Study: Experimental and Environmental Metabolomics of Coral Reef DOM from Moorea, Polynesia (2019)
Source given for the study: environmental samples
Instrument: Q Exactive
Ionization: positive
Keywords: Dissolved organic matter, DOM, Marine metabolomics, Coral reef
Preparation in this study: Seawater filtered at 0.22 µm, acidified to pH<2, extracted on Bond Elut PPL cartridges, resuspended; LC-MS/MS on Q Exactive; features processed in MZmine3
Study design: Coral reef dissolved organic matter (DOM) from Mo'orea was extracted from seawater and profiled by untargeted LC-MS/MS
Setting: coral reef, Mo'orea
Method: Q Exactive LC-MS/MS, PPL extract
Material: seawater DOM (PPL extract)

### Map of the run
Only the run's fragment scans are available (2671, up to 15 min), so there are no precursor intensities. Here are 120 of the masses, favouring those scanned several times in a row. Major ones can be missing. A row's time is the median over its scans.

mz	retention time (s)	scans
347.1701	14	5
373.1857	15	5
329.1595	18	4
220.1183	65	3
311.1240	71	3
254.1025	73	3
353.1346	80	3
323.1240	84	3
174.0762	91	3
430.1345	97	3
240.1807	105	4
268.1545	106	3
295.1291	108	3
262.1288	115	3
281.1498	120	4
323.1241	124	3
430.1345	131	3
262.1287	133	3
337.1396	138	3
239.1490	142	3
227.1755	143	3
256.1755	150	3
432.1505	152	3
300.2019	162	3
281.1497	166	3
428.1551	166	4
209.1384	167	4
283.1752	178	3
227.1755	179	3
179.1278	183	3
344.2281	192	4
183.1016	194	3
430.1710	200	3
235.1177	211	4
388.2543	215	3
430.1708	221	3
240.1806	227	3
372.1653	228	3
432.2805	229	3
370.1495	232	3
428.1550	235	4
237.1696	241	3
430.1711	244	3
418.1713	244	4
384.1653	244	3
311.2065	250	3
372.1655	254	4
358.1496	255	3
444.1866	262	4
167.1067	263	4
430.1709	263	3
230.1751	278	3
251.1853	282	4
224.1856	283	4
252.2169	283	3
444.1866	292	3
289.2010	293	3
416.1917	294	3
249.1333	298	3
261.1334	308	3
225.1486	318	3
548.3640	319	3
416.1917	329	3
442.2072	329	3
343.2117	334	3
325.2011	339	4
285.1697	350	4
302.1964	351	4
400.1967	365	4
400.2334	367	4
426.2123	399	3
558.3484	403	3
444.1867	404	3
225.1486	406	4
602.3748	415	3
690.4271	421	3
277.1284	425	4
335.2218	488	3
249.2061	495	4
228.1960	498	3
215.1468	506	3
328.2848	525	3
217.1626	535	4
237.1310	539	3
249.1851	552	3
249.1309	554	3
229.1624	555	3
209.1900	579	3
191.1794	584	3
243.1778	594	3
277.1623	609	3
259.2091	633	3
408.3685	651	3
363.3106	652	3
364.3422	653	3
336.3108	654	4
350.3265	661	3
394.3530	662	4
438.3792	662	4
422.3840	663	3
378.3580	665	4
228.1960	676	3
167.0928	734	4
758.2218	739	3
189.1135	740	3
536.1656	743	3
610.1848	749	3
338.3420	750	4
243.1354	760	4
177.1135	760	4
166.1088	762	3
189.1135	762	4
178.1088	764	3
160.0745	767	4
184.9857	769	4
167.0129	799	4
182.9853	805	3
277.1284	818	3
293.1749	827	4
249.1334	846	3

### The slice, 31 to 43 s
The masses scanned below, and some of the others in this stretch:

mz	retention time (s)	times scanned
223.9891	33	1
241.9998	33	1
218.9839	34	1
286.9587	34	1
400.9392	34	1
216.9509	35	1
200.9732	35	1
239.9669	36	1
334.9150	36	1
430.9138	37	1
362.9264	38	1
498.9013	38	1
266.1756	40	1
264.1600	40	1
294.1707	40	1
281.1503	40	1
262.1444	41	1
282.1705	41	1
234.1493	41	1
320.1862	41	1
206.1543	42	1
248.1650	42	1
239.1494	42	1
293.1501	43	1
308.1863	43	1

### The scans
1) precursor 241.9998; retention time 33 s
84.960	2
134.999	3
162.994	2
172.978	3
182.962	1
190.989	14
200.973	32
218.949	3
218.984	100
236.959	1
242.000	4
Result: Reads as inorganic or metal-containing ion.

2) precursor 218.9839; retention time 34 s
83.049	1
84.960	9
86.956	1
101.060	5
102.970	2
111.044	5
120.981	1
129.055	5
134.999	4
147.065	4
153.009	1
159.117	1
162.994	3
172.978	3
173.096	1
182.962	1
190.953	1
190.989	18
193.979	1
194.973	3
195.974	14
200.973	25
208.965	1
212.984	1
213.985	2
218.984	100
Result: Reads as inorganic or metal-containing ion.

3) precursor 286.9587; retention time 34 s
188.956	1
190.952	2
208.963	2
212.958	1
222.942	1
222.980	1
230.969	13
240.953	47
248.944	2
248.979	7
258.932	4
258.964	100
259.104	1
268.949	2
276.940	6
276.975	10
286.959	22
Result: Reads as inorganic or metal-containing ion.

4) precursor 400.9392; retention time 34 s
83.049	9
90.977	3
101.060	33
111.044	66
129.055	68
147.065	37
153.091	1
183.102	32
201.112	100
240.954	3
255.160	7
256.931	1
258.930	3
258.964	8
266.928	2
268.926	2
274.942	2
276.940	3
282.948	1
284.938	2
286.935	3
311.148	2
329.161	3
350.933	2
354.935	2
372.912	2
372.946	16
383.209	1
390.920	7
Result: Reads as inorganic or metal-containing ion. A better scan would help confirm this.

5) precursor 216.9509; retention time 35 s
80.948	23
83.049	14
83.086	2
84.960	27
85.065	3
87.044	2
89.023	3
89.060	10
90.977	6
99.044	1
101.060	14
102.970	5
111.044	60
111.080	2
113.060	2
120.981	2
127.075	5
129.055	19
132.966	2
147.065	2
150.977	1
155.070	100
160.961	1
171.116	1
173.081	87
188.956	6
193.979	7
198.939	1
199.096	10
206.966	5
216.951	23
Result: Reads as inorganic or metal-containing ion. A better scan would help confirm this.

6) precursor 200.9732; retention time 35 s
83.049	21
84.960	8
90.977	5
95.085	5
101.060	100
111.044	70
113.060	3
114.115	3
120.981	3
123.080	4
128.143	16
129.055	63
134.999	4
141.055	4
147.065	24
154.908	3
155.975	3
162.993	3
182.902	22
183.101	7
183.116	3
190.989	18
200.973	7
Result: No confident match or formula.

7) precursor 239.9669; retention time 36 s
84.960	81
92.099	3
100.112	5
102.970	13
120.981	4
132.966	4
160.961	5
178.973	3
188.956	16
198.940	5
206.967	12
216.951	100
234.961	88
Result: Reads as inorganic or metal-containing ion.

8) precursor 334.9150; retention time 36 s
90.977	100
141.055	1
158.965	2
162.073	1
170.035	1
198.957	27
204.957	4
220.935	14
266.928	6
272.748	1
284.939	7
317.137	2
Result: Reads as inorganic or metal-containing ion.

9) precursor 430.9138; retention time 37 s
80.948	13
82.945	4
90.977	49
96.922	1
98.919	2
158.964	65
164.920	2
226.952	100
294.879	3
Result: Reads as salt cluster ion.

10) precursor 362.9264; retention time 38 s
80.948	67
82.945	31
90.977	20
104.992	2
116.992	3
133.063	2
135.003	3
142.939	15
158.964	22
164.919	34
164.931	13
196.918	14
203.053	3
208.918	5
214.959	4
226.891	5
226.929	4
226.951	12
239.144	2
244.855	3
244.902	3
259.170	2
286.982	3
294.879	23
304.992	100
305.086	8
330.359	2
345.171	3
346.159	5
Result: Reads as salt cluster ion.

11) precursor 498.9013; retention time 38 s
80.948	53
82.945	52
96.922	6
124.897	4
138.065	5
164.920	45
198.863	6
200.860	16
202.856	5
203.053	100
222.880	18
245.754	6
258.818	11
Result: Reads as salt cluster ion.

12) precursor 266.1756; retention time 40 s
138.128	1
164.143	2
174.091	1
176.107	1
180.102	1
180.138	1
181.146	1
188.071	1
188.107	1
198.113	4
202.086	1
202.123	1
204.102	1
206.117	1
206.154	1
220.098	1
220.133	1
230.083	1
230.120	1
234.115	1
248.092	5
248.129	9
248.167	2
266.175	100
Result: The ion is C15H24NO3+. A better scan would help confirm this.

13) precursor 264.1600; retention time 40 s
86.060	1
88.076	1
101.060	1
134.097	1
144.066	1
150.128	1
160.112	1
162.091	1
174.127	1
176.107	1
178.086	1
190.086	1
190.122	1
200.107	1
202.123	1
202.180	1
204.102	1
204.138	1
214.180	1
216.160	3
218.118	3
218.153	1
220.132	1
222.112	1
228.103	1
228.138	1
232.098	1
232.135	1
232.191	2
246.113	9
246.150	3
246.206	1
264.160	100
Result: The ion is C15H22NO3+.

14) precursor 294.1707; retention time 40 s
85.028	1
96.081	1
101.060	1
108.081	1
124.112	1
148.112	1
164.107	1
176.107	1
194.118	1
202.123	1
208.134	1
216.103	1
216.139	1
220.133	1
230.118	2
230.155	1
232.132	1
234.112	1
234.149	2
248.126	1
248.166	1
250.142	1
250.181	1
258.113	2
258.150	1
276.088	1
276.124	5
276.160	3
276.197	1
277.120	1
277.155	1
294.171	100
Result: Ion formula probably C16H24NO4+. A better scan would help confirm this.
Annotated peaks: 294.171 = precursor; 276.160 = C16H22NO3+ loss of H2O; 258.150 = C16H20NO2+ loss of 2 H2O; 234.149 = C14H20NO2+ loss of C2H4O2; 234.112 = C13H16NO3+ loss of C3H8O; 230.155 = C15H20NO+ loss of CH2O2 + H2O; 230.118 = C14H16NO2+; 220.133 = C13H18NO2+ loss of C3H6O2; 216.139 = C14H18NO+ loss of C2H6O3; 216.103 = C13H14NO2+; 208.134 = C12H18NO2+ loss of C4H6O2; 202.123 = C13H16NO+ loss of C3H8O3; 194.118 = C11H16NO2+; 176.107 = C11H14NO+; 164.107 = C10H14NO+; 148.112 = C10H14N+; 124.112 = C8H14N+; 108.081 = C7H10N+; 101.060 = C5H9O2+; 96.081 = C6H10N+; 85.028 = C4H5O2+

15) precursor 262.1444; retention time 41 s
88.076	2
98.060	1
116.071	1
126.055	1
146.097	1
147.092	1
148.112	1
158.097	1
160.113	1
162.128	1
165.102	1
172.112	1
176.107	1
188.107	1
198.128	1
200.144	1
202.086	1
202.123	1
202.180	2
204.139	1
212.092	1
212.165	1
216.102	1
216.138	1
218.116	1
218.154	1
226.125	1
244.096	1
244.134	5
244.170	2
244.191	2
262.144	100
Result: Ion formula probably C15H20NO3+.
Annotated peaks: 262.144 = precursor; 244.134 = C15H18NO2+ loss of H2O; 218.154 = C14H20NO+ loss of CO2; 216.138 = C14H18NO+ loss of CH2O2; 216.102 = C13H14NO2+ loss of C2H6O; 204.139 = C13H18NO+ loss of C2H2O2; 202.123 = C13H16NO+ loss of C2H4O2; 202.086 = C12H12NO2+ loss of C3H8O; 200.144 = C14H18N+ loss of CH2O3; 198.128 = C14H16N+ loss of CH2O2 + H2O; 188.107 = C12H14NO+ loss of C3H6O2; 176.107 = C11H14NO+ loss of C4H6O2; 172.112 = C12H14N+ loss of C3H6O3; 162.128 = C11H16N+; 160.113 = C11H14N+; 158.097 = C11H12N+; 148.112 = C10H14N+; 146.097 = C10H12N+; 126.055 = C6H8NO2+; 116.071 = C5H10NO2+; 98.060 = C5H8NO+; 88.076 = C4H10NO+

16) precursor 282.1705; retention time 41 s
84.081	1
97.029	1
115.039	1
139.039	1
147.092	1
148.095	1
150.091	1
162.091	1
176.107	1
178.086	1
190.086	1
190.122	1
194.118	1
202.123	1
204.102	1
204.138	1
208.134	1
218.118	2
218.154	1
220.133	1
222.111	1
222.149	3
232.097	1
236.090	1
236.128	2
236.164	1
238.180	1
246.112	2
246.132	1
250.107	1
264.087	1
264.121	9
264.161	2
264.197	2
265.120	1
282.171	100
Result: Ion formula probably C15H24NO4+.

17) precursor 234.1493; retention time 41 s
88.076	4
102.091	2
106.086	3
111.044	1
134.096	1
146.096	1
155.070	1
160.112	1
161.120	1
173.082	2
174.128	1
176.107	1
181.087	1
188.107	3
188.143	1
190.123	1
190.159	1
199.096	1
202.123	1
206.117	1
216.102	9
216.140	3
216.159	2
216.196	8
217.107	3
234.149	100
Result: The ion is C14H20NO2+. A better scan would help confirm this.

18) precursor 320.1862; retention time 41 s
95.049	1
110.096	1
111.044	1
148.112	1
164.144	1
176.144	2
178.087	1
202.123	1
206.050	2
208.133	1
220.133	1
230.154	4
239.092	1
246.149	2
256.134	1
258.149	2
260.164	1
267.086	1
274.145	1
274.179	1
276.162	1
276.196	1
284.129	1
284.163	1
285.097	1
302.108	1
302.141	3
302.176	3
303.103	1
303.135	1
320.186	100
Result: Ion formula probably C18H26NO4+.
Annotated peaks: 320.186 = precursor; 302.176 = C18H24NO3+ loss of H2O; 276.196 = C17H26NO2+ loss of CO2; 260.164 = C16H22NO2+ loss of C2H4O2; 258.149 = C16H20NO2+ loss of C2H6O2; 256.134 = C16H18NO2+; 246.149 = C15H20NO2+ loss of C3H6O2; 230.154 = C15H20NO+ loss of C3H6O3; 220.133 = C13H18NO2+; 208.133 = C12H18NO2+; 202.123 = C13H16NO+; 178.087 = C10H12NO2+; 176.144 = C12H18N+; 164.144 = C11H18N+; 148.112 = C10H14N+; 111.044 = C6H7O2+; 110.096 = C7H12N+; 95.049 = C6H7O+

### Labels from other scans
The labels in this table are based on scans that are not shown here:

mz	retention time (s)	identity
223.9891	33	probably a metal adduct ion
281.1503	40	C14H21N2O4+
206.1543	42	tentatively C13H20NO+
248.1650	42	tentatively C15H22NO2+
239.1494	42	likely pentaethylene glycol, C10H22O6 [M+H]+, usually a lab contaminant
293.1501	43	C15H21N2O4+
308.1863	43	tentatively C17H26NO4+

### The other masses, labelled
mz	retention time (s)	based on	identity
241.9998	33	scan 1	probably an inorganic or metal-containing ion
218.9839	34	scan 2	probably an inorganic or metal-containing ion
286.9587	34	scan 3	probably an inorganic or metal-containing ion
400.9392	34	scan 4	probably an inorganic or metal-containing ion
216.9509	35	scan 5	probably an inorganic or metal-containing ion
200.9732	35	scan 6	unknown
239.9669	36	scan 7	probably an inorganic or metal-containing ion
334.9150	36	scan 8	probably an inorganic or metal-containing ion
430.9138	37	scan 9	probably a salt cluster ion
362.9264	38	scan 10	probably a salt cluster ion
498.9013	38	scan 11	probably a salt cluster ion
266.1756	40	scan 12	probably C15H24NO3+
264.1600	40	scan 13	probably C15H22NO3+
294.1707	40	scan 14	tentatively C16H24NO4+
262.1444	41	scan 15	tentatively C15H20NO3+
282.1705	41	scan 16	tentatively C15H24NO4+
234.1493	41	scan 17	probably C14H20NO2+
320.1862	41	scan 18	tentatively C18H26NO4+